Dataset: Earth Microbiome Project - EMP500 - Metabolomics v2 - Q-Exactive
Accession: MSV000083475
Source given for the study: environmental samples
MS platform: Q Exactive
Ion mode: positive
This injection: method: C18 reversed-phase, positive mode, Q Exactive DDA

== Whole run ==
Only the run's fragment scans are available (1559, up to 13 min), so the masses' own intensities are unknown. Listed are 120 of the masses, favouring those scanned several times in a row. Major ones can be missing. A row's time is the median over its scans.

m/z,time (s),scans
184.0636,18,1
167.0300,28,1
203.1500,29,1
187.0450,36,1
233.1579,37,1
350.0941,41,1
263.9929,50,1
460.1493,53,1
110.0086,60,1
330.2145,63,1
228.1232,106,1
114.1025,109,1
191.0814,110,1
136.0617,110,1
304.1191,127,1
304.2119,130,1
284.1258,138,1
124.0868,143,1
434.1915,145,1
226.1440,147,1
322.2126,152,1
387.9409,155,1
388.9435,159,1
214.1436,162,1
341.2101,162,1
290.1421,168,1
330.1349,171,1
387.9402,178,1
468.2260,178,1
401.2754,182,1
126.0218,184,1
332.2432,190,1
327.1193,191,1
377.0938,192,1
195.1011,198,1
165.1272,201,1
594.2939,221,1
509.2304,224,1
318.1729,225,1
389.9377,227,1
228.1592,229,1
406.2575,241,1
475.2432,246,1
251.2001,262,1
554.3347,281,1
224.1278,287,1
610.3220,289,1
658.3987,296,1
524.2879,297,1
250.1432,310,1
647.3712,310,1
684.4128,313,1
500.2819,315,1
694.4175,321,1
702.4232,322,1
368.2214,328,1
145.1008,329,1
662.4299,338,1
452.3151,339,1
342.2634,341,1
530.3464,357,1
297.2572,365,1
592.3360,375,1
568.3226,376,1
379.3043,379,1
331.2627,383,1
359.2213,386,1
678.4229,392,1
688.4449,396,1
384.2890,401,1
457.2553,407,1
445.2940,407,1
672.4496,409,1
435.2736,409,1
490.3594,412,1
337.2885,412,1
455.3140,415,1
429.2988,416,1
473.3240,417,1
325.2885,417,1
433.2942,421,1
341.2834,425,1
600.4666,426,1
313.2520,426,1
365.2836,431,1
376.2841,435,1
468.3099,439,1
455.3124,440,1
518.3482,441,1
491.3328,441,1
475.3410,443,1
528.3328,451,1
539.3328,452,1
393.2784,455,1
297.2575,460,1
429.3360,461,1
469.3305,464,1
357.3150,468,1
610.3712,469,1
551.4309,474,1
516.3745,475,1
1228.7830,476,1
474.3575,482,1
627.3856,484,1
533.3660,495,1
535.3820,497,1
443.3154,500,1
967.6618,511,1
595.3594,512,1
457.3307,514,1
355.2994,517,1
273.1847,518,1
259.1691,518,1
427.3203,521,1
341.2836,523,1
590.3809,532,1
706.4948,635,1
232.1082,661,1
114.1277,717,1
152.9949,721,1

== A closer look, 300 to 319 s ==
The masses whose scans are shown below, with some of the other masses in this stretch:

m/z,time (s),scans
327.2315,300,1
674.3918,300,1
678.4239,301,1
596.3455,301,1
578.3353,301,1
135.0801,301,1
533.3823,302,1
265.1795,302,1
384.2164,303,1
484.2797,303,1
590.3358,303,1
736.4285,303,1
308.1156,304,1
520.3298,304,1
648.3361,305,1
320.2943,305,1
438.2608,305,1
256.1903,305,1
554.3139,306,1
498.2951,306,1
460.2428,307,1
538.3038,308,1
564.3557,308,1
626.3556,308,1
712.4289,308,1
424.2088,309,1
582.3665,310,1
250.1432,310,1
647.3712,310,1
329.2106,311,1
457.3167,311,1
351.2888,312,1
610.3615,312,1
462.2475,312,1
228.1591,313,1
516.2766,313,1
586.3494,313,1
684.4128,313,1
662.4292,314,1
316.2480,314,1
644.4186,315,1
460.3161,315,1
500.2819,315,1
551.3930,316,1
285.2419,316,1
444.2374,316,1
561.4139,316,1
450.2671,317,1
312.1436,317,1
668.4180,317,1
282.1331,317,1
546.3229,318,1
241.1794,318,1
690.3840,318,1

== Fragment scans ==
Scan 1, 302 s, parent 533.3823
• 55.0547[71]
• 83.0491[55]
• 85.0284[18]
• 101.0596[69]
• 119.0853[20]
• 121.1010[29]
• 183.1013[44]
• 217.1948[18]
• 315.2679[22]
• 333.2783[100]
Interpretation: The ion is C32H53O6+.
Fragment ions: 55.0547 C4H7+; 83.0491 C5H7O+; 85.0284 C4H5O2+; 101.0596 C5H9O2+; 119.0853 C9H11+; 183.1013 C10H15O3+; 217.1948 C16H25+; 315.2679 C22H35O+; 333.2783 C22H37O2+

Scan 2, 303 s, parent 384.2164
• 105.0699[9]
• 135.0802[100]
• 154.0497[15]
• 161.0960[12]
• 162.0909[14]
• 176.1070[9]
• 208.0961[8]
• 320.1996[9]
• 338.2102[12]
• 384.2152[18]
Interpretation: The ion is C23H30NO4+.
Fragment ions: 105.0699 C8H9+; 135.0802 C9H11O+; 154.0497 C7H8NO3+; 161.0960 C11H13O+; 162.0909 C10H12NO+; 176.1070 C11H14NO+; 208.0961 C11H14NO3+; 320.1996 C22H26NO+; 338.2102 C22H28NO2+; 384.2152 C23H30NO4+ precursor

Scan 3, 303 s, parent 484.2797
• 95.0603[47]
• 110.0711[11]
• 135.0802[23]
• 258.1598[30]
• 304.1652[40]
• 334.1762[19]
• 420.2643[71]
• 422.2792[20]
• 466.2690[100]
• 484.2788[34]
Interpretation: Likely formula C27H37N3O5 ([M+H]+, ion C27H38N3O5+). Likely class: Carboxylic acids and derivatives.
Fragment ions: 95.0603 C5H7N2+; 110.0711 C5H8N3+; 135.0802 C9H11O+; 258.1598 C15H20N3O+; 304.1652 C16H22N3O3+; 334.1762 C17H24N3O4+; 420.2643 C26H34N3O2+; 422.2792 C26H36N3O2+; 466.2690 C27H36N3O4+; 484.2788 C27H38N3O5+ precursor

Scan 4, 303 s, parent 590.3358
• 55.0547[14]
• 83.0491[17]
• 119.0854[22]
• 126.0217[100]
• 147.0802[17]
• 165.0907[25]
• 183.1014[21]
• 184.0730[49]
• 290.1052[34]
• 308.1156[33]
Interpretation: Candidate ion formulas, none certain: C29H52NO9S+, score 0.16. Fragments with one fitting formula: 119.0854 C9H11+, 83.0491 C5H7O+, 55.0547 C4H7+.

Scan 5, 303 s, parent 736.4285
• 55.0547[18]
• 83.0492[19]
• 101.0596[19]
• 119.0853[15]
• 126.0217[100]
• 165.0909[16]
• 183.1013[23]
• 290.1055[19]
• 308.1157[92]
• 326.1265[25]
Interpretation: Candidate ion formulas, none certain: C36H66NO12S+, score 0.52. Assuming C36H66NO12S+: fragment formulas: 326.1265 C12H24NO7S+, 308.1157 C12H22NO6S+, 290.1055 C12H20NO5S+, 183.1013 C10H15O3+, 165.0909 C10H13O2+, 119.0853 C9H11+, 101.0596 C5H9O2+, 83.0492 C5H7O+, 55.0547 C4H7+.

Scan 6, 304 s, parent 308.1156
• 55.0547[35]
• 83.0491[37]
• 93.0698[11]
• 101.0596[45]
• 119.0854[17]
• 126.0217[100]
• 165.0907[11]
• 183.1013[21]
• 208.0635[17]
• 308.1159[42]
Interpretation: Best ion formula, uncertain: C12H22NO6S+.
Fragment ions: 55.0547 C4H7+; 83.0491 C5H7O+; 93.0698 C7H9+; 101.0596 C5H9O2+; 119.0854 C9H11+; 126.0217 C2H8NO3S+; 165.0907 C10H13O2+; 183.1013 C10H15O3+; 208.0635 C7H14NO4S+; 308.1159 C12H22NO6S+ precursor

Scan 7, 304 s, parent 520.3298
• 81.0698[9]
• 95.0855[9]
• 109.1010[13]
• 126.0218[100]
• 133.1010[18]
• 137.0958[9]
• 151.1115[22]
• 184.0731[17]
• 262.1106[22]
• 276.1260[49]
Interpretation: Best ion formula, uncertain: C26H50NO7S+.
Fragment ions: 81.0698 C6H9+; 95.0855 C7H11+; 109.1010 C8H13+; 126.0218 C2H8NO3S+; 137.0958 C9H13O+; 151.1115 C10H15O+; 262.1106 C11H20NO4S+; 276.1260 C12H22NO4S+
Chance of each structure: CCCCCCCCC1OC2(CCCCCCCCCC(=O)NCCS(=O)(=O)O)OC1CCC2O as [M+H]+ (in silico) 0.05; CCC1C(O)C2C3CCC(C(C)CCCOS(=O)(=O)O)C3(C)CC(O)C2C2(C)CCC(O)CC12 as [M+NH4]+ 0.05; other 0.90

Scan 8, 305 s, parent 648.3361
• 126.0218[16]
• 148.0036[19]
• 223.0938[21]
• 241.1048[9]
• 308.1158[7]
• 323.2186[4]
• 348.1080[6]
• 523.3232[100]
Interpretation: Candidate ion formulas, none certain: C29H55NNaO11S+, score 0.12.

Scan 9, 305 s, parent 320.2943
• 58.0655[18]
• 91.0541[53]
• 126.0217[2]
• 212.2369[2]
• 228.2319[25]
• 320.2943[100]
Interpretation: Likely formula C21H38NO ([M]+, ion C21H38NO+). Likely class: Benzene and substituted derivatives.
Fragment ions: 58.0655 C3H8N+; 91.0541 C7H7+; 212.2369 C14H30N+; 228.2319 C14H30NO+; 320.2943 C21H38NO+ precursor
Chance of each structure for C21H38NO [M]+: benzyl-(12-hydroxydodecyl)-dimethylazanium, C[N+](C)(CCCCCCCCCCCCO)Cc1ccccc1 0.48; benzyl-(2-hydroxydodecyl)-dimethylazanium, CCCCCCCCCCC(O)C[N+](C)(C)Cc1ccccc1 0.12; benzyl-(11-hydroxydodecyl)-dimethylazanium, CC(O)CCCCCCCCCC[N+](C)(C)Cc1ccccc1 0.10; other 0.30

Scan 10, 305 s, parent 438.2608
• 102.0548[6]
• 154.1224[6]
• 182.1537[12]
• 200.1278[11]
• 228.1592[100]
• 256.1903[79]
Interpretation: Candidate ion formulas, none certain: C20H41NO7P+, score 0.76. Top candidate: [M+H]+ of C20H40NO7P. Assuming C20H41NO7P+: peaks explained: 256.1903 C14H26NO3+, 228.1592 C12H22NO3+, 200.1278 C10H18NO3+, 182.1537 C11H20NO+, 154.1224 C9H16NO+, 102.0548 C4H8NO2+.

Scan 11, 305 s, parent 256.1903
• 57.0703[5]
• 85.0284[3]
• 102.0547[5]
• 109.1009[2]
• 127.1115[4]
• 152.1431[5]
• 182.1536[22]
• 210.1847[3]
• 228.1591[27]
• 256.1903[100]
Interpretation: The ion is C14H26NO3+.
Fragment ions: 57.0703 C4H9+; 85.0284 C4H5O2+; 102.0547 C4H8NO2+; 109.1009 C8H13+; 127.1115 C8H15O+; 152.1431 C10H18N+; 182.1536 C11H20NO+; 210.1847 C13H24NO+; 228.1591 C12H22NO3+; 256.1903 C14H26NO3+ precursor

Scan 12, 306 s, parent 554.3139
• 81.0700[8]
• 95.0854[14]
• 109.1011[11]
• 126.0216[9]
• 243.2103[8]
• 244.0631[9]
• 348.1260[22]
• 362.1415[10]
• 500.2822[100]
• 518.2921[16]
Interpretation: The ion is C29H48NO7S+.
Fragment ions: 81.0700 C6H9+; 95.0854 C7H11+; 109.1011 C8H13+; 126.0216 C2H8NO3S+; 243.2103 C18H27+; 244.0631 C10H14NO4S+; 500.2822 C29H42NO4S+; 518.2921 C29H44NO5S+

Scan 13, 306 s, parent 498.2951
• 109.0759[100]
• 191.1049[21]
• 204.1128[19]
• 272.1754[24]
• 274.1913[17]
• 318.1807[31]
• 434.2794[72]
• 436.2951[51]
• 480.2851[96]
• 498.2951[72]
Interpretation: Likely formula C28H39N3O5 ([M+H]+, ion C28H40N3O5+).
Fragment ions: 109.0759 C6H9N2+; 191.1049 C10H13N3O+•; 204.1128 C11H14N3O+; 272.1754 C16H22N3O+; 274.1913 C16H24N3O+; 318.1807 C17H24N3O3+; 434.2794 C27H36N3O2+; 436.2951 C27H38N3O2+; 480.2851 C28H38N3O4+; 498.2951 C28H40N3O5+ precursor

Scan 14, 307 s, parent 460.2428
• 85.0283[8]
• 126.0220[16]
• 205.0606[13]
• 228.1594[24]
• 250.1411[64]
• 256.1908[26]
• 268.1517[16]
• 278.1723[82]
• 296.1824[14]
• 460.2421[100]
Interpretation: Fragments with one fitting formula: 85.0283 C4H5O2+.

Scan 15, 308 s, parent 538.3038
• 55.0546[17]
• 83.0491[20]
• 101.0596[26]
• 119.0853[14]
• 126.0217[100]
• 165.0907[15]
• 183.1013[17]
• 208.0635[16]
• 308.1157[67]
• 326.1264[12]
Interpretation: Candidate ion formulas, none certain: C25H48NO9S+, score 0.82. Assuming C25H48NO9S+: peaks explained: 326.1264 C12H24NO7S+, 308.1157 C12H22NO6S+, 208.0635 C7H14NO4S+, 183.1013 C10H15O3+, 165.0907 C10H13O2+, 119.0853 C9H11+, 101.0596 C5H9O2+, 83.0491 C5H7O+, 55.0546 C4H7+.

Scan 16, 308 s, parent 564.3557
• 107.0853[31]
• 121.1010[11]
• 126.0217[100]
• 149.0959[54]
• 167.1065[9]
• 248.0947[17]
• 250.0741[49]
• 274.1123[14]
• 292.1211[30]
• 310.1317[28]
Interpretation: Candidate ion formulas, none certain: C28H54NO8S+, score 0.36. Fragments with one fitting formula: 149.0959 C10H13O+, 107.0853 C8H11+.

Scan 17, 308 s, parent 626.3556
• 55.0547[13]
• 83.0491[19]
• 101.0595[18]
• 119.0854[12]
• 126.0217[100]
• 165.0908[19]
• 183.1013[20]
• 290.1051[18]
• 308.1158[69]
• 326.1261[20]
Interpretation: Fragments with one fitting formula: 119.0854 C9H11+, 101.0595 C5H9O2+, 83.0491 C5H7O+, 55.0547 C4H7+.

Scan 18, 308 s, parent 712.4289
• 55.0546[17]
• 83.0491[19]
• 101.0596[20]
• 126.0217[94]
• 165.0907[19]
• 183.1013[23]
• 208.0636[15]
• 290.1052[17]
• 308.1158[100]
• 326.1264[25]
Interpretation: Fragments with one fitting formula: 101.0596 C5H9O2+, 83.0491 C5H7O+, 55.0546 C4H7+.

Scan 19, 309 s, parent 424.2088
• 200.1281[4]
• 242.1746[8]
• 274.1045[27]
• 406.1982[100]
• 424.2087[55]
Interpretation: Candidate ion formulas, none certain: C23H31NNaO5+, score 0.14. Precursor loses H2O to 406.1982.

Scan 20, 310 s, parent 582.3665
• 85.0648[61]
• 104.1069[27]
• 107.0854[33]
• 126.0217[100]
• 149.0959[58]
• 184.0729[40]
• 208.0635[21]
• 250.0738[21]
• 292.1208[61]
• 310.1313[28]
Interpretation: Fragments with one fitting formula: 149.0959 C10H13O+, 107.0854 C8H11+, 104.1069 C5H14NO+, 85.0648 C5H9O+. Commonly read as 104.1069 (choline), though other structures fit.

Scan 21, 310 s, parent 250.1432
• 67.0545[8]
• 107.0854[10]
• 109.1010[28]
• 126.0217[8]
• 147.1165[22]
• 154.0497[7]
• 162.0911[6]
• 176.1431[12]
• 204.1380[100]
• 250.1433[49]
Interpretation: The ion is C14H20NO3+.
Fragment ions: 67.0545 C5H7+; 107.0854 C8H11+; 109.1010 C8H13+; 147.1165 C11H15+; 154.0497 C7H8NO3+; 162.0911 C10H12NO+; 176.1431 C12H18N+; 204.1380 C13H18NO+; 250.1433 C14H20NO3+ precursor

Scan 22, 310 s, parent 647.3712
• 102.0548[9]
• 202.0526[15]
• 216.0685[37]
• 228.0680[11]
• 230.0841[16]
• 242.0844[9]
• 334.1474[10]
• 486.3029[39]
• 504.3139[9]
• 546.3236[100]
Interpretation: Candidate ion formulas, none certain: C35H55N2O7S+, score 0.23. Fragments with one fitting formula: 102.0548 C4H8NO2+.

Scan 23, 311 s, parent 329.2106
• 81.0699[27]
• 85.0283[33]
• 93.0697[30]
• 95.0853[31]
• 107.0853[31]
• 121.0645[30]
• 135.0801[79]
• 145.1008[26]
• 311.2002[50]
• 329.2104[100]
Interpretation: The ion is C21H29O3+.
Fragment ions: 81.0699 C6H9+; 85.0283 C4H5O2+; 93.0697 C7H9+; 95.0853 C7H11+; 107.0853 C8H11+; 121.0645 C8H9O+; 135.0801 C9H11O+; 145.1008 C11H13+; 311.2002 C21H27O2+; 329.2104 C21H29O3+ precursor

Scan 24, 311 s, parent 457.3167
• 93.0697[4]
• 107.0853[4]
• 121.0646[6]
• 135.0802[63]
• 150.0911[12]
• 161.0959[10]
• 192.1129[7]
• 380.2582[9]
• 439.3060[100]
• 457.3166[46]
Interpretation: Formula only (level 4): C26H40N4O3, [M+H]+.
Fragment ions: 93.0697 C7H9+; 107.0853 C8H11+; 121.0646 C8H9O+; 135.0802 C9H11O+; 150.0911 C9H12NO+; 161.0959 C11H13O+; 192.1129 C10H14N3O+; 380.2582 C25H34NO2+; 439.3060 C26H39N4O2+; 457.3166 C26H41N4O3+ precursor

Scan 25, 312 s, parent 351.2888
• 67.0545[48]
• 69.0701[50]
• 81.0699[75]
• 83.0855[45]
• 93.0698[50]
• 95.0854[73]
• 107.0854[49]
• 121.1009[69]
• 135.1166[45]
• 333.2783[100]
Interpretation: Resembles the [M+H]+ spectrum of FA 18:2;O (m/z 297.2424); the precursor differs by +C4H6. That gives C22H38O3 ([M+H]+). The link is tentative.
Fragment ions: 67.0545 C5H7+; 69.0701 C5H9+; 81.0699 C6H9+; 83.0855 C6H11+; 93.0698 C7H9+; 95.0854 C7H11+; 107.0854 C8H11+; 333.2783 C22H37O2+

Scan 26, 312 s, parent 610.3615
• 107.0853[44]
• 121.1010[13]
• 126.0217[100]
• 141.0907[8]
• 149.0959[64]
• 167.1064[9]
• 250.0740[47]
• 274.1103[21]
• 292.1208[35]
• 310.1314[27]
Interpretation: Candidate ion formulas, none certain: C29H56NO10S+, score 0.74. Assuming C29H56NO10S+: peaks explained: 310.1314 C12H24NO6S+, 292.1208 C12H22NO5S+, 274.1103 C12H20NO4S+, 250.0740 C9H16NO5S+, 167.1064 C10H15O2+, 149.0959 C10H13O+, 141.0907 C8H13O2+, 126.0217 C2H8NO3S+, 107.0853 C8H11+.

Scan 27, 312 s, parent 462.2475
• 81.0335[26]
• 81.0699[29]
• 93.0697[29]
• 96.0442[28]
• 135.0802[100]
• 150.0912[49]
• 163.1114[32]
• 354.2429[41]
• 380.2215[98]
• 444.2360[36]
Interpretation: The ion is C25H36NO7+.
Fragment ions: 81.0335 C5H5O+; 81.0699 C6H9+; 93.0697 C7H9+; 96.0442 C5H6NO+; 135.0802 C9H11O+; 150.0912 C9H12NO+; 163.1114 C11H15O+; 354.2429 C23H32NO2+; 380.2215 C24H30NO3+; 444.2360 C25H34NO6+

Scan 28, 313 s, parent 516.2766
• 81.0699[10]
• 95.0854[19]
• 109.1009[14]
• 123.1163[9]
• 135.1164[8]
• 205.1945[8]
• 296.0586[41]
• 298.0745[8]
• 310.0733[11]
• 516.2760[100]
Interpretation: Candidate ion formulas, none certain: C29H42NO5S+, score 0.48; C23H43NNaO10+, score 0.15. Fragments with one fitting formula: 109.1009 C8H13+, 95.0854 C7H11+, 81.0699 C6H9+.

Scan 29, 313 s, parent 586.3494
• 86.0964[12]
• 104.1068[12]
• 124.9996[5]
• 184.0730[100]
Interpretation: Likely the lipid PC 22:4 (C30H52NO8P, [M+H]+).
Fragment ions: 86.0964 C5H12N+; 104.1068 C5H14NO+; 124.9996 C2H6O4P+; 184.0730 C5H15NO4P+

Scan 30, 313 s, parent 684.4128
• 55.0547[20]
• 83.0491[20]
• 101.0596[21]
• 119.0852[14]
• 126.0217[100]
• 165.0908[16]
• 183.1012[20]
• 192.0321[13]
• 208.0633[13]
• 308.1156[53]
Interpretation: Best ion formula, uncertain: C34H63NNaO9S+. Another ion of the same compound would help confirm this.
Fragment ions: 55.0547 C4H7+; 83.0491 C5H7O+; 101.0596 C5H9O2+; 119.0852 C9H11+; 126.0217 C2H8NO3S+; 165.0908 C10H13O2+; 183.1012 C10H15O3+; 192.0321 C6H10NO4S+; 208.0633 C7H14NO4S+; 308.1156 C12H22NO6S+

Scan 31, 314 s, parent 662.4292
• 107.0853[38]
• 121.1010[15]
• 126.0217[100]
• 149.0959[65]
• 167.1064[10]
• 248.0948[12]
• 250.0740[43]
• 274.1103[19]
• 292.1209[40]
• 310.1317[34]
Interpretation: Best ion formula, uncertain: C34H64NO9S+.
Fragment ions: 107.0853 C8H11+; 126.0217 C2H8NO3S+; 149.0959 C10H13O+; 167.1064 C10H15O2+; 248.0948 C10H18NO4S+; 250.0740 C9H16NO5S+; 274.1103 C12H20NO4S+; 292.1209 C12H22NO5S+; 310.1317 C12H24NO6S+

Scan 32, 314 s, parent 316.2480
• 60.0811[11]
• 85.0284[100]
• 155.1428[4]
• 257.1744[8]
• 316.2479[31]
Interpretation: CAR 10:0, C17H33NO4, [M+H]+ (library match). (acylcarnitine).
Fragment ions: 60.0811 C3H10N+; 85.0284 C4H5O2+; 155.1428 C10H19O+; 257.1744 C14H25O4+; 316.2479 C17H34NO4+ precursor

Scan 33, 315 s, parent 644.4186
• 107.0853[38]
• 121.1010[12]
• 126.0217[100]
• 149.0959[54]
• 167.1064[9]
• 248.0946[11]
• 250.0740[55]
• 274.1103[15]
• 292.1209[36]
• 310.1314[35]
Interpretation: Best ion formula, uncertain: C34H62NO8S+. Another ion of the same compound would help confirm this.
Fragment ions: 107.0853 C8H11+; 126.0217 C2H8NO3S+; 149.0959 C10H13O+; 167.1064 C10H15O2+; 248.0946 C10H18NO4S+; 250.0740 C9H16NO5S+; 274.1103 C12H20NO4S+; 292.1209 C12H22NO5S+; 310.1314 C12H24NO6S+

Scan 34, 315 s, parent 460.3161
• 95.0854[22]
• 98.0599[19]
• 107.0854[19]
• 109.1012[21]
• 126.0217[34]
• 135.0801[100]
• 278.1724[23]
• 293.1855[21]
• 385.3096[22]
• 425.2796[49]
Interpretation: Best ion formula, uncertain: C26H42N3O4+.
Fragment ions: 95.0854 C7H11+; 98.0599 C5H8NO+; 107.0854 C8H11+; 109.1012 C8H13+; 135.0801 C9H11O+; 293.1855 C16H25N2O3+; 425.2796 C26H37N2O3+

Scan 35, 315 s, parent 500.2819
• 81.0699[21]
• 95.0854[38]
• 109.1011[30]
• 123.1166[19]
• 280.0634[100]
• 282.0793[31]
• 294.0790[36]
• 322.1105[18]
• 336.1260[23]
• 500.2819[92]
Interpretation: Candidate ion formulas, none certain: C29H42NO4S+, score 0.79; C23H43NNaO9+, score 0.10. Top candidate: [M+H]+ of C29H41NO4S. Assuming C29H42NO4S+: assigned product ions: 336.1260 C17H22NO4S+, 322.1105 C16H20NO4S+, 294.0790 C14H16NO4S+, 282.0793 C13H16NO4S+, 280.0634 C13H14NO4S+, 109.1011 C8H13+, 95.0854 C7H11+, 81.0699 C6H9+.

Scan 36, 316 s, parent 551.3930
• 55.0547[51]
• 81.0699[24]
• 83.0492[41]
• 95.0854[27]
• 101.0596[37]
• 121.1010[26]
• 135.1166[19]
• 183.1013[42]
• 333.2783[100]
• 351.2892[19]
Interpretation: Candidate ion formulas, none certain: C32H55O7+, score 0.83. Assuming C32H55O7+: fragment formulas: 351.2892 C22H39O3+, 333.2783 C22H37O2+, 183.1013 C10H15O3+, 101.0596 C5H9O2+, 95.0854 C7H11+, 83.0492 C5H7O+, 81.0699 C6H9+, 55.0547 C4H7+.

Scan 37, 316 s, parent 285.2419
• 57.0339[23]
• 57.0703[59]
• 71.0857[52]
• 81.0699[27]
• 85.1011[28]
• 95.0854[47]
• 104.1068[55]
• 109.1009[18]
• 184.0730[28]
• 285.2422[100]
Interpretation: Fragments with one fitting formula: 109.1009 C8H13+, 95.0854 C7H11+, 85.1011 C6H13+, 81.0699 C6H9+, 71.0857 C5H11+, 57.0703 C4H9+, 57.0339 C3H5O+.

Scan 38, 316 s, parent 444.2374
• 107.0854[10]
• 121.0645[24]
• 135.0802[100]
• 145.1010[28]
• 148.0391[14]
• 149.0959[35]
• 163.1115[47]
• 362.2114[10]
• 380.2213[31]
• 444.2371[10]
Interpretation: The ion is C25H34NO6+.
Fragment ions: 107.0854 C8H11+; 121.0645 C8H9O+; 135.0802 C9H11O+; 145.1010 C11H13+; 148.0391 C8H6NO2+; 149.0959 C10H13O+; 163.1115 C11H15O+; 362.2114 C24H28NO2+; 380.2213 C24H30NO3+; 444.2371 C25H34NO6+ precursor

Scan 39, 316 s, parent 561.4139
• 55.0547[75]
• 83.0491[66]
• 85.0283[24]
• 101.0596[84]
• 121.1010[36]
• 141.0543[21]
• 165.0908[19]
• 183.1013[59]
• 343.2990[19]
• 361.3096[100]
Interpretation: The ion is C34H57O6+.
Fragment ions: 55.0547 C4H7+; 83.0491 C5H7O+; 85.0283 C4H5O2+; 101.0596 C5H9O2+; 141.0543 C7H9O3+; 165.0908 C10H13O2+; 183.1013 C10H15O3+; 343.2990 C24H39O+; 361.3096 C24H41O2+

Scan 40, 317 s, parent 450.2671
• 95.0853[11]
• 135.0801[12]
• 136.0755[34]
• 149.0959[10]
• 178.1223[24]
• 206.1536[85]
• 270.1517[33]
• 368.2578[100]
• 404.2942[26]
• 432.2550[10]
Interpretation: Best ion formula, uncertain: C25H40NO4S+.
Fragment ions: 95.0853 C7H11+; 135.0801 C9H11O+; 136.0755 C8H10NO+; 149.0959 C10H13O+; 178.1223 C11H16NO+; 206.1536 C13H20NO+; 270.1517 C14H24NO2S+; 368.2578 C24H34NO2+; 432.2550 C25H38NO3S+

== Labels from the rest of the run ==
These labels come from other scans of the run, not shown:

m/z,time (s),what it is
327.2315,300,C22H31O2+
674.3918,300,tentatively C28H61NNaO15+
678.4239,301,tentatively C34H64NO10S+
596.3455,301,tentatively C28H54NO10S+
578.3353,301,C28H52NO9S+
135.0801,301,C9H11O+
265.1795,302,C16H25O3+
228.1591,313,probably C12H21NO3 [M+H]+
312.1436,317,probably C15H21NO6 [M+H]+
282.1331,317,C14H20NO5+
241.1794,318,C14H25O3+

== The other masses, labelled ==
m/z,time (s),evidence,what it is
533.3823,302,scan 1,C32H53O6+
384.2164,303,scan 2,C23H30NO4+
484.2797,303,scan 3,probably C27H37N3O5 [M+H]+
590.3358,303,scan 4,unlabelled
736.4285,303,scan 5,unlabelled
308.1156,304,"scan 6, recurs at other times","tentatively C12H22NO6S+ (perhaps background, or a peak's tail)"
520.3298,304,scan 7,tentatively C26H50NO7S+
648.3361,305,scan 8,unlabelled
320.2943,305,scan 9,probably C21H38NO [M]+
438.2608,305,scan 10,unlabelled
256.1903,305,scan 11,C14H26NO3+
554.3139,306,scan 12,C29H48NO7S+
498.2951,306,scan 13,probably C28H39N3O5 [M+H]+
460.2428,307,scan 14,unlabelled
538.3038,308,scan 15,unlabelled
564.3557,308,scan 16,unlabelled
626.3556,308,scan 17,unlabelled
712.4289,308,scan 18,unlabelled
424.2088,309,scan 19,unlabelled
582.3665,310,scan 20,unlabelled
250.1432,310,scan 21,C14H20NO3+
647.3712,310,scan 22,unlabelled
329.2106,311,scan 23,C21H29O3+
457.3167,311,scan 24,probably C26H40N4O3 [M+H]+
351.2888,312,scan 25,probably C22H38O3 [M+H]+
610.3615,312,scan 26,unlabelled
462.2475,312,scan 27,C25H36NO7+
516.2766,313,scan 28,unlabelled
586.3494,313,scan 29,"likely PC 22:4, C30H52NO8P [M+H]+"
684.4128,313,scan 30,tentatively C34H63NNaO9S+
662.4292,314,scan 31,tentatively C34H64NO9S+
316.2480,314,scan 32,"putatively CAR 10:0, C17H33NO4 [M+H]+"
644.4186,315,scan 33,tentatively C34H62NO8S+
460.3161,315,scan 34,tentatively C26H42N3O4+
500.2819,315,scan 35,unlabelled
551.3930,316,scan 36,unlabelled
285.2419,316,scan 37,unlabelled
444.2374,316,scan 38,C25H34NO6+
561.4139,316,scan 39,C34H57O6+
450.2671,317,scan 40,tentatively C25H40NO4S+
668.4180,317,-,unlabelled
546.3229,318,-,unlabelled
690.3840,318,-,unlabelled